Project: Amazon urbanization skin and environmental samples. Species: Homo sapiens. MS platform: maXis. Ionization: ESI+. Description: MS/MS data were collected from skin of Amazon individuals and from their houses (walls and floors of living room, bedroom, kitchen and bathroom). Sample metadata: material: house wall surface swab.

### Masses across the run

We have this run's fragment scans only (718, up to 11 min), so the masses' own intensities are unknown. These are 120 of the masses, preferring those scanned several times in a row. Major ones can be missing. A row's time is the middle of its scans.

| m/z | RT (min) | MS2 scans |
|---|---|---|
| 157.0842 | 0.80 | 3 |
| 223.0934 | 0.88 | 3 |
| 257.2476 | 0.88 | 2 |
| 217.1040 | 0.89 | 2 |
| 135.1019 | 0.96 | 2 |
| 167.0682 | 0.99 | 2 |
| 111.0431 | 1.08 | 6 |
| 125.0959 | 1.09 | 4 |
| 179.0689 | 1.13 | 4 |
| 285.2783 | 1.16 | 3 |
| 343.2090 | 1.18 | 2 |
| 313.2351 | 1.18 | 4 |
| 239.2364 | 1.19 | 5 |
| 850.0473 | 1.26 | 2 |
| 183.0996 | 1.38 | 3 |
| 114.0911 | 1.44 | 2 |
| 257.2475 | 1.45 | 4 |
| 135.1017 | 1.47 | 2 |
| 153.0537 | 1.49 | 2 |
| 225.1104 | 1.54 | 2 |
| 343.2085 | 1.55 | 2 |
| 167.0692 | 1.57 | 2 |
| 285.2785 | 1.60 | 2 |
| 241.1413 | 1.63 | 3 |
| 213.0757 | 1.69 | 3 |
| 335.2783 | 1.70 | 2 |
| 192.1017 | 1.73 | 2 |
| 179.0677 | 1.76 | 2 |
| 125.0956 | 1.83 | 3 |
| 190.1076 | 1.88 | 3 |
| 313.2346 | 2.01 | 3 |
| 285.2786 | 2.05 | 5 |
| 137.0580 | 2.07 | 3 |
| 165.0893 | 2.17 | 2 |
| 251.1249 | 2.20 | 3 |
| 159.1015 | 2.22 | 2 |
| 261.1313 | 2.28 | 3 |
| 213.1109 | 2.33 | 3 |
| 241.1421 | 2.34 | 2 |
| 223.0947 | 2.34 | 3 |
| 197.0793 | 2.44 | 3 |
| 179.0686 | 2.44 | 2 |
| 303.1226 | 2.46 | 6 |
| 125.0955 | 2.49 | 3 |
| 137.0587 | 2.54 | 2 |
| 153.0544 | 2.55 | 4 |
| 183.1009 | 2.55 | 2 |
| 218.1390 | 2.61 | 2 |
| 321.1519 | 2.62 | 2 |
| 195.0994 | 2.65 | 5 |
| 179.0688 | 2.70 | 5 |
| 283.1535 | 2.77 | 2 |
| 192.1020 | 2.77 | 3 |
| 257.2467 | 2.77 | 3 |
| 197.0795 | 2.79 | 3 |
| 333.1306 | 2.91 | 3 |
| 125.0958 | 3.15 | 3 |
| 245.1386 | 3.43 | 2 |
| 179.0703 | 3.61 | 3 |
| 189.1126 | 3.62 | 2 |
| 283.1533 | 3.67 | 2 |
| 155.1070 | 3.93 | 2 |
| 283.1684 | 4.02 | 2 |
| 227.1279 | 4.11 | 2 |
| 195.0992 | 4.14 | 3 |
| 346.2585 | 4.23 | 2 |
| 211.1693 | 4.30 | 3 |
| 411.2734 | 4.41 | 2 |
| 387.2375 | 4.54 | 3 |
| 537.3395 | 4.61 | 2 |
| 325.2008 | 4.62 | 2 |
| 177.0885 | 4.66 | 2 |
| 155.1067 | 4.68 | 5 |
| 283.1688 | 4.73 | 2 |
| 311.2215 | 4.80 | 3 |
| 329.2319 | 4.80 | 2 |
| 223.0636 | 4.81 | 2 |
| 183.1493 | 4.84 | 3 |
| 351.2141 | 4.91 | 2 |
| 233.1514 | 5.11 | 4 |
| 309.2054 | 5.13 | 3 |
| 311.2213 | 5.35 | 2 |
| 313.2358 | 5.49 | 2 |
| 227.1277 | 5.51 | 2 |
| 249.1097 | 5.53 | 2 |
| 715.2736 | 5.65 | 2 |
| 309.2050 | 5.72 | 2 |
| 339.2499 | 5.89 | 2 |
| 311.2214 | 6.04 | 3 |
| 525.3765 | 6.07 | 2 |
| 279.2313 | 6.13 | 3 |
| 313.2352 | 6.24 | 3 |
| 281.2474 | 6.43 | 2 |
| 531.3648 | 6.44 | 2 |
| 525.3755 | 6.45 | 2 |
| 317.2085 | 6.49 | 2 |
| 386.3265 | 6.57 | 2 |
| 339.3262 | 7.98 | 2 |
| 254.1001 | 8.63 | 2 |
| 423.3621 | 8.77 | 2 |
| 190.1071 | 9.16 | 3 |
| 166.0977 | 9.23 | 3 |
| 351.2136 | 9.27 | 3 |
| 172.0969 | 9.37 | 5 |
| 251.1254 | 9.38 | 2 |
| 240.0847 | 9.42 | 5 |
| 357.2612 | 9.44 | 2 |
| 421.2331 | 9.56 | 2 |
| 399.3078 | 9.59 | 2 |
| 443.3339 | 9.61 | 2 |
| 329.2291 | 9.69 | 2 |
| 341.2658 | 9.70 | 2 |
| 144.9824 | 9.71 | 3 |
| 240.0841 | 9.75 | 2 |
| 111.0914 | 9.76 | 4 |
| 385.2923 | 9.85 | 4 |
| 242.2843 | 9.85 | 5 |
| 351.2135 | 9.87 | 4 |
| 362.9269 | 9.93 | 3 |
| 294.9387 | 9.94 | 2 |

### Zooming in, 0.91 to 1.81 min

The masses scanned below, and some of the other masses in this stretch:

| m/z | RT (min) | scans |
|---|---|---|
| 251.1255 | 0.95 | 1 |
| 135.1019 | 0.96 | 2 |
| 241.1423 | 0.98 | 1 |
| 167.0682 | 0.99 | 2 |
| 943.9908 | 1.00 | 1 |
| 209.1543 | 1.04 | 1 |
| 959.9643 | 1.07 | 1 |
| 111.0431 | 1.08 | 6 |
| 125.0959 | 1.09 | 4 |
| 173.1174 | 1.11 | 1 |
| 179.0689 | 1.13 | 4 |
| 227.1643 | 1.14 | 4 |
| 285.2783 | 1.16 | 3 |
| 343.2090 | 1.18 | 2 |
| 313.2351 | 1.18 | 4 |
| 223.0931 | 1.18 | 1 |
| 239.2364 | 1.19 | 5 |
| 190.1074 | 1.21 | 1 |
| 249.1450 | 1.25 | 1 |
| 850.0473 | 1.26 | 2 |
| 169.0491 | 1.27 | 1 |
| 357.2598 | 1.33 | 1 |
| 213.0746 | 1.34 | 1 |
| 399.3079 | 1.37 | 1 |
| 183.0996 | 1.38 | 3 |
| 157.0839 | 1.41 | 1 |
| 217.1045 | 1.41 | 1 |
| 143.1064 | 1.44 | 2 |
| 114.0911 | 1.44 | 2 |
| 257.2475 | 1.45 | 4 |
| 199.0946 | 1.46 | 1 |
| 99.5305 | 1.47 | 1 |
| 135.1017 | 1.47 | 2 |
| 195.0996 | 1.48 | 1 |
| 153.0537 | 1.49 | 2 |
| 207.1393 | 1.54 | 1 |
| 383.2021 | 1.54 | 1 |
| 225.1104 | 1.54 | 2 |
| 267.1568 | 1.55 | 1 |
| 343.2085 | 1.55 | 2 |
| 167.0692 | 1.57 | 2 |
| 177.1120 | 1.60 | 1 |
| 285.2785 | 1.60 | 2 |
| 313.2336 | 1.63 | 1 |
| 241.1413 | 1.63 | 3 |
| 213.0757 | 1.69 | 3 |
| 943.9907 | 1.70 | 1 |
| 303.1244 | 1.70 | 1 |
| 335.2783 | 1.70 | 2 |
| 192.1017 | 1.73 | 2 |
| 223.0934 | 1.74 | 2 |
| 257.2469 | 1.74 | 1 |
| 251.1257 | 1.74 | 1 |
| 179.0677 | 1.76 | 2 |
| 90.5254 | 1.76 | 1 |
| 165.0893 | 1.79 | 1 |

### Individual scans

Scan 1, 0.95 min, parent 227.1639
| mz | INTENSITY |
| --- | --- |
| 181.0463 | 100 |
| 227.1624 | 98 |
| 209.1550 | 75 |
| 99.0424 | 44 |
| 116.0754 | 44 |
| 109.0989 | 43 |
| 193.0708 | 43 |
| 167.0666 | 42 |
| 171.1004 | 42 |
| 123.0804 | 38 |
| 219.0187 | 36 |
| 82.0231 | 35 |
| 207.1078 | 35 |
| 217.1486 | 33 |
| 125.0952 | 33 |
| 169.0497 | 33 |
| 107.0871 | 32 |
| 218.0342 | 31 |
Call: Best ion formula, uncertain: C13H23O3+. Much of the strong signal is not assigned to this ion.

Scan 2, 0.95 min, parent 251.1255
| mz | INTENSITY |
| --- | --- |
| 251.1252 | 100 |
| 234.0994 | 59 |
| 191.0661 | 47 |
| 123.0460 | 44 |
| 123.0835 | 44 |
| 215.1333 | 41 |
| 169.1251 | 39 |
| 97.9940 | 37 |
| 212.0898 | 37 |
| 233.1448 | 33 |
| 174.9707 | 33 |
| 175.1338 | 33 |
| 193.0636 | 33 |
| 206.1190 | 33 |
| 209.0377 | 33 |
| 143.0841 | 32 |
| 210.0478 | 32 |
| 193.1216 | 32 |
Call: Best ion formula, uncertain: C12H20NaO4+. This scan alone may not settle the call. Much of the strong signal is not assigned to this ion.

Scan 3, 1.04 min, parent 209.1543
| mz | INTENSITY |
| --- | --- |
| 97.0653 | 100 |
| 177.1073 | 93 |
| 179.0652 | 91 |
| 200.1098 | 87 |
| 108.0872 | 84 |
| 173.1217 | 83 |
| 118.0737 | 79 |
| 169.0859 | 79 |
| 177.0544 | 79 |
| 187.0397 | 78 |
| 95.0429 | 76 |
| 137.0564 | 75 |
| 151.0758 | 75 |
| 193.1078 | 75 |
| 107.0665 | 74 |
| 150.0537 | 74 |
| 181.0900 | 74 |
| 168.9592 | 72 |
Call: Ion formula C13H21O2+; adduct and structure open. Much of the strong signal is not assigned to this ion.

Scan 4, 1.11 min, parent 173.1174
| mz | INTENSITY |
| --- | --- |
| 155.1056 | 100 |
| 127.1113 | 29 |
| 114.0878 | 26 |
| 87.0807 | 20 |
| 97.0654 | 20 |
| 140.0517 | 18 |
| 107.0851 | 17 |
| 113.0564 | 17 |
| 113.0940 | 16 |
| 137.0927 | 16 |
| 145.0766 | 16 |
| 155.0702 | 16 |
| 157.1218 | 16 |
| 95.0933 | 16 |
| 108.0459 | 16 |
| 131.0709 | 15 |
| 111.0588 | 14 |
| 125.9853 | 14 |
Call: Likely formula C9H16O3 ([M+H]+, ion C9H17O3+).

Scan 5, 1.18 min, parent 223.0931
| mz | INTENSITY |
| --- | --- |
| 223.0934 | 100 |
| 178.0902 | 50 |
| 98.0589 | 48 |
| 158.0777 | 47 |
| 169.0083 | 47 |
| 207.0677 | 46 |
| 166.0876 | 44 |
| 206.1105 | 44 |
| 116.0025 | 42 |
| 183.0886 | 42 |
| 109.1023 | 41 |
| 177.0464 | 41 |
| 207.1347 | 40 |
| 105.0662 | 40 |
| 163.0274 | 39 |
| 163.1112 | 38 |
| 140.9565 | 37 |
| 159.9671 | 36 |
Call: Best ion formula, uncertain: C10H16NaO4+. This ion alone may not settle the call. Much of the strong signal is not assigned to this ion.

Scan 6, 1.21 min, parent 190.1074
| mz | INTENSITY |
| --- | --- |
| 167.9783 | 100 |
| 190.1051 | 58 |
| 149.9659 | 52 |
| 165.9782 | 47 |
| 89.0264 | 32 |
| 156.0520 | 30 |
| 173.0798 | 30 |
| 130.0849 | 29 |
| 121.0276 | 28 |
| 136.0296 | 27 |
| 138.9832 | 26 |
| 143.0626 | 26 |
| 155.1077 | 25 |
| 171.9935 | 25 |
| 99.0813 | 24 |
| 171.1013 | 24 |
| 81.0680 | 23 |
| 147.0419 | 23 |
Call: Mass differences fit NH3 to 173.0798. Fragments with one fitting formula: 99.0813 C6H11O+.

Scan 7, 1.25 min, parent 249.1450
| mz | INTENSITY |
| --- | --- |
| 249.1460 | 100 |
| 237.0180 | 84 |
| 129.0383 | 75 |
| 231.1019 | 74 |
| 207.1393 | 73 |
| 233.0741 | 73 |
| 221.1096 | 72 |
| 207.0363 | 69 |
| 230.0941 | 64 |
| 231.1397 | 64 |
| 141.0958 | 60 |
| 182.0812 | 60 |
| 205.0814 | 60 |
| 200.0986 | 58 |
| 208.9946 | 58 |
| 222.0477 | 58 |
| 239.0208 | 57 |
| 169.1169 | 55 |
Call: Ion formula C13H22NaO3+; adduct and structure open. This ion alone may not settle the call. Much of the strong signal is not assigned to this ion.

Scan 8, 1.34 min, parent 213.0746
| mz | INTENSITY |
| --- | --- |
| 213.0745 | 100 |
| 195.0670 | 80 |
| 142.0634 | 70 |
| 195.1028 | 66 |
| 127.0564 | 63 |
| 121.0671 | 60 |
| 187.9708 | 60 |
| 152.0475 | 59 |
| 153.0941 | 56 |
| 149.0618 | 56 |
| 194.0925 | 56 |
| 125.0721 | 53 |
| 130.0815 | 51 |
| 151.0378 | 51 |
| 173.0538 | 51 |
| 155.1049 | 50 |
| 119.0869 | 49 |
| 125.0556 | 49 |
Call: Best ion formula, uncertain: C10H13O5+. This scan alone may not settle the call. Much of the strong signal is not assigned to this ion.

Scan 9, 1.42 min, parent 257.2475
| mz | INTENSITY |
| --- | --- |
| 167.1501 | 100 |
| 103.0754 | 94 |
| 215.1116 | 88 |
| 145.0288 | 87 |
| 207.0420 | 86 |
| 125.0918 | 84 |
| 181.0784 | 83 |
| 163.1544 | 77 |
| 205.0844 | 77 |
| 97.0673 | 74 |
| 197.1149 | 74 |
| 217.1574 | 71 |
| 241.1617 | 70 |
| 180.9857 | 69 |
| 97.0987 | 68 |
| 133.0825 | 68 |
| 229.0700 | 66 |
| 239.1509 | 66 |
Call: No annotation.

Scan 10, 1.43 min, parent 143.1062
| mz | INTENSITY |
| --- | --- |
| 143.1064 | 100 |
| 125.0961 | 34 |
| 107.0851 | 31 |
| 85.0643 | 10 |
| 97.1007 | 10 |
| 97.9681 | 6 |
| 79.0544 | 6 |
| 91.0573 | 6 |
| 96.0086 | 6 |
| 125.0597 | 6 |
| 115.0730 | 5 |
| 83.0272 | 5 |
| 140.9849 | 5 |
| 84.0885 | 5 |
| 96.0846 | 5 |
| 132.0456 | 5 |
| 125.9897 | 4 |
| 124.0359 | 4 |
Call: Ion formula C8H15O2+; adduct and structure open.
Candidates for C8H14O2 [M+H]+, with the chance of each: CCCC1CCCC(=O)O1, p=0.23; 4,6-dimethyloxepan-2-one, CC1COC(=O)CC(C)C1, p=0.12; 7-ethyloxepan-2-one, CCC1CCCCC(=O)O1, p=0.10; 3-Butyldihydrofuran-2(3H)-one, CCCCC1CCOC1=O, p=0.07; gamma-Octanolactone, CCCCC1CCC(=O)O1, p=0.06; not listed, p=0.42
Peaks: 79.0544 C6H7+; 85.0643 C5H9O+ loss of C3H6O; 97.1007 C7H13+ loss of CH2O2; 107.0851 C8H11+ loss of 2 H2O; 125.0961 C8H13O+ loss of H2O; 143.1064 C8H15O2+ precursor

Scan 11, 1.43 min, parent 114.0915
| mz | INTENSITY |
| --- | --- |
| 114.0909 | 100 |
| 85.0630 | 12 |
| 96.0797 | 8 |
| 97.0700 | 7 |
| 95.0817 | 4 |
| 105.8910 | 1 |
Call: Likely formula C6H11NO ([M+H]+, ion C6H12NO+).

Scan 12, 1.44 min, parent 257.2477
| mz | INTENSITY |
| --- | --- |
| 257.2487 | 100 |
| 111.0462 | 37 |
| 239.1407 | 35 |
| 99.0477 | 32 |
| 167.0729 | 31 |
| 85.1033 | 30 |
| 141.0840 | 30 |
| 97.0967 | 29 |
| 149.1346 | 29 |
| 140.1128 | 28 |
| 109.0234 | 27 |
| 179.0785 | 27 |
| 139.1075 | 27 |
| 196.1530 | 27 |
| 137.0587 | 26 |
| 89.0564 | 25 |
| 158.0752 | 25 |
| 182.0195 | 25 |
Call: Best ion formula, uncertain: C16H33O2+. Much of the strong signal is not assigned to this ion.

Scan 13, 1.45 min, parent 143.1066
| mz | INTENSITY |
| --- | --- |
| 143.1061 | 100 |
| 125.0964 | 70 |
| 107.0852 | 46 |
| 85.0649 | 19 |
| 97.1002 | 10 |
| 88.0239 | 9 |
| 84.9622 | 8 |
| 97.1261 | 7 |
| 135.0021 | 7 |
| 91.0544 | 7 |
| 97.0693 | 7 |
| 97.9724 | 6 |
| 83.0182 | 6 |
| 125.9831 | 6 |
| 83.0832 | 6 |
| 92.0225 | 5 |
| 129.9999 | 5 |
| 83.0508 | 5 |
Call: Likely formula C8H14O2 ([M+H]+, ion C8H15O2+). This scan alone may not settle the call.
Peaks: 85.0649 C5H9O+ loss of C3H6O; 91.0544 C7H7+; 97.1002 C7H13+ loss of CH2O2; 107.0852 C8H11+ loss of 2 H2O; 125.0964 C8H13O+ loss of H2O; 143.1061 C8H15O2+ precursor

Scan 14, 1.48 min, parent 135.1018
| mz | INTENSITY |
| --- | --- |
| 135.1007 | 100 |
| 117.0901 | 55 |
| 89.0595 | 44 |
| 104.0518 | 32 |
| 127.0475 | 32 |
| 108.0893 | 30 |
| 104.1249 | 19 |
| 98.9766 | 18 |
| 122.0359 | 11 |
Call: Likely formula C6H14O3 ([M+H]+, ion C6H15O3+).

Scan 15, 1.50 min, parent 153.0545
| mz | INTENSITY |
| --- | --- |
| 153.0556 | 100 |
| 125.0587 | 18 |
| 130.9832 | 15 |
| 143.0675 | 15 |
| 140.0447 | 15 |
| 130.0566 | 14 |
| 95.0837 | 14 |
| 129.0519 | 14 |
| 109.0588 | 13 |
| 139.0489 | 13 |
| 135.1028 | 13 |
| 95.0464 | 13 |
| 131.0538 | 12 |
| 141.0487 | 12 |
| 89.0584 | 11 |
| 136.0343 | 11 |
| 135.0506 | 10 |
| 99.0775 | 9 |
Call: Best ion formula, uncertain: C8H9O3+. Much of the strong signal is not assigned to this ion.

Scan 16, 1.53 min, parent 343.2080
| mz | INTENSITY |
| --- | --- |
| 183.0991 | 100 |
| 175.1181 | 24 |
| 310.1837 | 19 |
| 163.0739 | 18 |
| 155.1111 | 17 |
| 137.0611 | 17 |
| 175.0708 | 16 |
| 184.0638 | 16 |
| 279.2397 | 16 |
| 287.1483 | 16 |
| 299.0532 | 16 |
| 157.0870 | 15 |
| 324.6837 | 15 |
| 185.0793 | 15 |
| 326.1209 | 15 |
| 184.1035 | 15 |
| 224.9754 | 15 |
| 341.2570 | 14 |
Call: Best ion formula, uncertain: C16H32NaO6+. The call may need more than this one scan. Much of the strong signal is not assigned to this ion.

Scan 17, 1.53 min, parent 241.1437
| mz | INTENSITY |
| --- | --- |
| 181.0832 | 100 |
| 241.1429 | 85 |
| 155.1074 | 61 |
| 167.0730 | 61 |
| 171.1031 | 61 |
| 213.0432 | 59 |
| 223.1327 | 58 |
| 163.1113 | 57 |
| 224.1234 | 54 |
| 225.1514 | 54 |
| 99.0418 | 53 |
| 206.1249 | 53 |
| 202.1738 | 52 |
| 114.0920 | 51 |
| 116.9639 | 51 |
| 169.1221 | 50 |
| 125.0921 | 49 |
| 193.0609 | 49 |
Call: Best ion formula, uncertain: C13H21O4+. Much of the strong signal is not assigned to this ion.

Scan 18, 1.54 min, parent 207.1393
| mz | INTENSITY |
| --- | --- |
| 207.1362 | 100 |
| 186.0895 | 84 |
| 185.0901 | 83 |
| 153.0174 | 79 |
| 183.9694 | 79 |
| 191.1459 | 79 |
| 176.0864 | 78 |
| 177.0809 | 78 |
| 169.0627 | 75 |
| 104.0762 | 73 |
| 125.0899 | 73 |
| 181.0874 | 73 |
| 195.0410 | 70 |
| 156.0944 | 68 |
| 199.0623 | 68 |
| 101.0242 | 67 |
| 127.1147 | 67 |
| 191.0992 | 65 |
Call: Possibly a dimer of the ion at 104.0762.

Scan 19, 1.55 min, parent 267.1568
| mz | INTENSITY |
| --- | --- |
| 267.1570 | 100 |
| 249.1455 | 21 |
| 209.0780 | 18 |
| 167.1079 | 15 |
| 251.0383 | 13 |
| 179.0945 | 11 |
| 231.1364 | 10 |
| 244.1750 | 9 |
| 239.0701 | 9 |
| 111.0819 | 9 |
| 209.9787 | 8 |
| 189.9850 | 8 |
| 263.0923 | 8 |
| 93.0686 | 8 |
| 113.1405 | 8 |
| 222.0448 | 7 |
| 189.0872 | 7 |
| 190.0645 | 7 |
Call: Best ion formula, uncertain: C13H24NaO4+.

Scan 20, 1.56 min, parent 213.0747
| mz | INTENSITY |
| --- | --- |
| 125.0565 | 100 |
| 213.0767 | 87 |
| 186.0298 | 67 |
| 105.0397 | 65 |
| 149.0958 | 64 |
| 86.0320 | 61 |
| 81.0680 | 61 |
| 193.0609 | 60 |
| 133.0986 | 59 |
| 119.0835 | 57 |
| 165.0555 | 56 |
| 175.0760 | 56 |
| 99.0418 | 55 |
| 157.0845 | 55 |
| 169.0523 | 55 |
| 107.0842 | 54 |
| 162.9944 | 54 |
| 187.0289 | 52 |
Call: Best ion formula, uncertain: C10H13O5+. This scan alone may not settle the call. Much of the strong signal is not assigned to this ion.

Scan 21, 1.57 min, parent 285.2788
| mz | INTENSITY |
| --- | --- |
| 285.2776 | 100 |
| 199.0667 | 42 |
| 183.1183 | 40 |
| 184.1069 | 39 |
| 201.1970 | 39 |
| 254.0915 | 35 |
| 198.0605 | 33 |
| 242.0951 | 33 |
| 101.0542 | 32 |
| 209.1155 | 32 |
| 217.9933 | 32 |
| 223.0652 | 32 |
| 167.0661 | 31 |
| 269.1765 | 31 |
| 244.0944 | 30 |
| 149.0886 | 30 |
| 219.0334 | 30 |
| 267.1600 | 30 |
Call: Best ion formula, uncertain: C18H37O2+. Much of the strong signal is not assigned to this ion.

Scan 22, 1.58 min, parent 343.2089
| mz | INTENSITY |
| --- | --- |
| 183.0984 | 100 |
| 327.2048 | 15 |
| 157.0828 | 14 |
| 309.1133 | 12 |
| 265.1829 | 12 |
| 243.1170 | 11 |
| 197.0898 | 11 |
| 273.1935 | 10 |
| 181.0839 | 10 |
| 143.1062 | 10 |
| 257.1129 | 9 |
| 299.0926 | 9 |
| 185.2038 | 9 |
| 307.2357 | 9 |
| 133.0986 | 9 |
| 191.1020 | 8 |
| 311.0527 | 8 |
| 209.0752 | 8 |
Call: Best ion formula, uncertain: C16H32NaO6+.
Peaks: 143.1062 C8H15O2+; 157.0828 C6H14NaO3+ loss of C10H18O3; 181.0839 C8H14NaO3+ loss of C8H18O3; 183.0984 C8H16NaO3+ loss of C8H16O3

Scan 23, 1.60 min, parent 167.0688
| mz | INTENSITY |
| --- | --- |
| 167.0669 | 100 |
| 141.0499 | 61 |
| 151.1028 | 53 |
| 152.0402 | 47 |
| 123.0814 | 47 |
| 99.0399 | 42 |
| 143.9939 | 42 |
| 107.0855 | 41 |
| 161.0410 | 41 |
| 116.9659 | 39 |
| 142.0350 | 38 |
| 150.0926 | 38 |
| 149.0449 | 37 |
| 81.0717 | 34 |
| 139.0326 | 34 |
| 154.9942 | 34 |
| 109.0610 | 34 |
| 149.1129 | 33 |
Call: Fragments with one fitting formula: 107.0855 C8H11+.

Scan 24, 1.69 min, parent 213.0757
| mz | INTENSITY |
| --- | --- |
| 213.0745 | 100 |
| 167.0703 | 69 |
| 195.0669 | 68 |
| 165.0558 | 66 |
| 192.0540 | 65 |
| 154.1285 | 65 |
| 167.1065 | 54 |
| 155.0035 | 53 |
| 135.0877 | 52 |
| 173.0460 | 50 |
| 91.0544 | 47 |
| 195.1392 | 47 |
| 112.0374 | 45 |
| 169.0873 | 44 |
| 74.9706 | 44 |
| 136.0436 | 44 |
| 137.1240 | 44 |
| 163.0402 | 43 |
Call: Best ion formula, uncertain: C10H13O5+. This scan alone may not settle the call. Much of the strong signal is not assigned to this ion.

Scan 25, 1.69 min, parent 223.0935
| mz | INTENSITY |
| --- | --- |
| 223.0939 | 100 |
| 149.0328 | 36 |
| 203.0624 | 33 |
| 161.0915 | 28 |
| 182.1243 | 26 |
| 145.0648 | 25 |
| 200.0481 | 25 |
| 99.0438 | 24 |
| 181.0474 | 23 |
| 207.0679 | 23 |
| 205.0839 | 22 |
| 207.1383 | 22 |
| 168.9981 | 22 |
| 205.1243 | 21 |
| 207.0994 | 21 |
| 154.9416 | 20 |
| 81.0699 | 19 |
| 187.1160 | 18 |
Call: Best ion formula, uncertain: C10H16NaO4+. This ion alone may not settle the call. Much of the strong signal is not assigned to this ion.

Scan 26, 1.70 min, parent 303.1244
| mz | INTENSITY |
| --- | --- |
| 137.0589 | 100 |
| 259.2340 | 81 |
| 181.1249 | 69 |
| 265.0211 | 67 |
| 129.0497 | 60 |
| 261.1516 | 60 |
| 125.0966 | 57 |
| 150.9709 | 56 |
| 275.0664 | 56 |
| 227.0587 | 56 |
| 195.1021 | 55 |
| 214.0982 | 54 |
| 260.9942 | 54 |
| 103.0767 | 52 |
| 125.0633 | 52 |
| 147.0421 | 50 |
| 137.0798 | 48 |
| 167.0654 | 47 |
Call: Fragments with one fitting formula: 125.0966 C8H13O+.

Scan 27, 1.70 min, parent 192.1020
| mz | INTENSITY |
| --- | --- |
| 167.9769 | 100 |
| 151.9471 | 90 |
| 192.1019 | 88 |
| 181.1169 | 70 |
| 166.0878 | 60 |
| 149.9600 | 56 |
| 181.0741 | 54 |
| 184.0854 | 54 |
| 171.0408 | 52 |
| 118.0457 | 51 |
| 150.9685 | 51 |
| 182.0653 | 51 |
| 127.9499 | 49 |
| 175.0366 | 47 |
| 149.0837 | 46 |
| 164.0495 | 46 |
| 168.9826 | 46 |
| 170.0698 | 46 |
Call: Best ion formula, uncertain: C11H14NO2+. Much of the strong signal is not assigned to this ion.

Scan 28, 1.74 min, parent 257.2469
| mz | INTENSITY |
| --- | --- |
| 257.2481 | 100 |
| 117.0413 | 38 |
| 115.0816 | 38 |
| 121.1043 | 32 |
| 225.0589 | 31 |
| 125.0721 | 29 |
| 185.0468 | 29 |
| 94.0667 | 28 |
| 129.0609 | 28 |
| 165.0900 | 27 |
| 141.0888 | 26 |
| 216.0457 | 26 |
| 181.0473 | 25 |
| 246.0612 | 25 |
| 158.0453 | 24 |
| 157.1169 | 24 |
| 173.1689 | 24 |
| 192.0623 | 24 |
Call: Best ion formula, uncertain: C16H33O2+. This scan alone may not settle the call. Much of the strong signal is not assigned to this ion.

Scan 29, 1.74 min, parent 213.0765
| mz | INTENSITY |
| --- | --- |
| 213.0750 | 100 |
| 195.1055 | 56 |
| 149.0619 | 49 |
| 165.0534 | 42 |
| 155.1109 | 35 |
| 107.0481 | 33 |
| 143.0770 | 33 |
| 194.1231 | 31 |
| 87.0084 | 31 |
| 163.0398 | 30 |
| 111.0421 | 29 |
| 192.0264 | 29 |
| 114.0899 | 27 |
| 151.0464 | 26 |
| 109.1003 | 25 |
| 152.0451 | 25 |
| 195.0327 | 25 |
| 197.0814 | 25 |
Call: Best ion formula, uncertain: C10H13O5+. This scan alone may not settle the call. Much of the strong signal is not assigned to this ion.

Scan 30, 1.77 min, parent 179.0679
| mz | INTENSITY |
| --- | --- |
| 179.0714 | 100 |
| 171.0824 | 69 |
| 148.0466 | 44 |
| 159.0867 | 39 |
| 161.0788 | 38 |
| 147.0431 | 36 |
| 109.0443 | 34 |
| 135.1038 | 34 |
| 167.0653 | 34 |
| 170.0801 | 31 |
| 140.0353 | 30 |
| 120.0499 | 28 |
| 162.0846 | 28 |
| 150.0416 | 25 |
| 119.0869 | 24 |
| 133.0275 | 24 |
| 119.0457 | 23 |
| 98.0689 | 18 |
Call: Mass differences fit C2H4O2 to 119.0457.

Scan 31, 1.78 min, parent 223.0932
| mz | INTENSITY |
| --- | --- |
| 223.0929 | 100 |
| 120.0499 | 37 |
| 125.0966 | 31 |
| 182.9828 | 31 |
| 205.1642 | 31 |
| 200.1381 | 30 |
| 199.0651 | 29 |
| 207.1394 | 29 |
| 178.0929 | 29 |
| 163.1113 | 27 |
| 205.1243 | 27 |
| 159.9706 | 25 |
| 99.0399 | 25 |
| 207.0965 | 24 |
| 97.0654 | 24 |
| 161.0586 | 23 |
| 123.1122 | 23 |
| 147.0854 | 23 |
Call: Best ion formula, uncertain: C10H16NaO4+. This scan alone may not settle the call. Much of the strong signal is not assigned to this ion.

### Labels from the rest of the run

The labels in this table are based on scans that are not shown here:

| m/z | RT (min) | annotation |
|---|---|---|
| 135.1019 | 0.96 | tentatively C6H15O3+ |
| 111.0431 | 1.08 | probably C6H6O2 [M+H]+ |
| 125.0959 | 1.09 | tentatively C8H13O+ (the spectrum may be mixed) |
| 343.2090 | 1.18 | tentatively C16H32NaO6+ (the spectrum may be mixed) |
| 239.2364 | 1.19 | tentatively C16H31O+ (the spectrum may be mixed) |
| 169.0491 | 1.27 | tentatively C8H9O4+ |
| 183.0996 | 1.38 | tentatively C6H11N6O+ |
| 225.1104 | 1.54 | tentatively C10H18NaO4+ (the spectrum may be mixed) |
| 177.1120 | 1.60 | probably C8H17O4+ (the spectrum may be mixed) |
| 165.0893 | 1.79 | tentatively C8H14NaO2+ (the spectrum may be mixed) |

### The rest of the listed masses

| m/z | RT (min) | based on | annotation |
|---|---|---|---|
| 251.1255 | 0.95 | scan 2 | tentatively C12H20NaO4+ (the spectrum may be mixed) |
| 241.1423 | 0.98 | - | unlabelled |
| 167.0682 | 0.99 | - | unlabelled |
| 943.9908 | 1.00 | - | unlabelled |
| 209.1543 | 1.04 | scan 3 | probably C13H21O2+ (the spectrum may be mixed) |
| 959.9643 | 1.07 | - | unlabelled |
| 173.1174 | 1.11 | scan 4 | probably C9H16O3 [M+H]+ |
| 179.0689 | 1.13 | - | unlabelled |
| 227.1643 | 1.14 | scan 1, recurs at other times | tentatively C13H23O3+ (the spectrum may be mixed) (perhaps background, or a peak's tail) |
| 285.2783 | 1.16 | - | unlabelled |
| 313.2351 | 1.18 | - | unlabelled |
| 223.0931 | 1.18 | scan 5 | tentatively C10H16NaO4+ (the spectrum may be mixed) |
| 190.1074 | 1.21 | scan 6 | unlabelled |
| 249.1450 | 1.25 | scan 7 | probably C13H22NaO3+ (the spectrum may be mixed) |
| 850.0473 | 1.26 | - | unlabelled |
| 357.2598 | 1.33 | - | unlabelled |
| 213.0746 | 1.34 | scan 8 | tentatively C10H13O5+ (the spectrum may be mixed) |
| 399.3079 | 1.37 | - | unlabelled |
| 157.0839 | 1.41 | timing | probably [M+Na]+ of the molecule that gives 135.1017 (C6H14O3) |
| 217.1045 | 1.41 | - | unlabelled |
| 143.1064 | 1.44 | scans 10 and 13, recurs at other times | probably C8H14O2 [M+H]+ (perhaps background, or a peak's tail) |
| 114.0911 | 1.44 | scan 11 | probably C6H11NO [M+H]+ |
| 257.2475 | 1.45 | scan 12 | tentatively C16H33O2+ (the spectrum may be mixed) |
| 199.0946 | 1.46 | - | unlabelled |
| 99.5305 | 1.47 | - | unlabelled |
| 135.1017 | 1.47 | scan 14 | probably C6H14O3 [M+H]+ |
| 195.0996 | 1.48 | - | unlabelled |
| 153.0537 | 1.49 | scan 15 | tentatively C8H9O3+ (the spectrum may be mixed) |
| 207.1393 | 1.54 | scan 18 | unlabelled |
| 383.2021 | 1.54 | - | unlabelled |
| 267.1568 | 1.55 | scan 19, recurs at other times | tentatively C13H24NaO4+ (perhaps background, or a peak's tail) |
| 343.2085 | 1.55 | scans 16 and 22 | tentatively C16H32NaO6+ (the spectrum may be mixed) |
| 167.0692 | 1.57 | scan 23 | unlabelled |
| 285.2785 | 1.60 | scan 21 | tentatively C18H37O2+ (the spectrum may be mixed) |
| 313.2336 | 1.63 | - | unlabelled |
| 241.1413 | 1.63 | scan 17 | tentatively C13H21O4+ (the spectrum may be mixed) |
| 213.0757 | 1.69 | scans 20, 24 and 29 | tentatively C10H13O5+ (the spectrum may be mixed) |
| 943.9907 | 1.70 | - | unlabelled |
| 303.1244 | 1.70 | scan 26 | unlabelled |
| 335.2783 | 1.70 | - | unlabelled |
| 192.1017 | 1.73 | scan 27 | tentatively C11H14NO2+ (the spectrum may be mixed) |
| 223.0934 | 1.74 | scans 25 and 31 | tentatively C10H16NaO4+ (the spectrum may be mixed) |
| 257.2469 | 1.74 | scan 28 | tentatively C16H33O2+ (the spectrum may be mixed) |
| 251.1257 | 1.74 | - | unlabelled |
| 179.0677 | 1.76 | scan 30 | unlabelled |
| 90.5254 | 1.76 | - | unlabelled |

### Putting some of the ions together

- At 1.47 min, 2 masses probably come from one molecule, C6H14O3: 135.1017 [M+H]+ and 157.0839 [M+Na]+.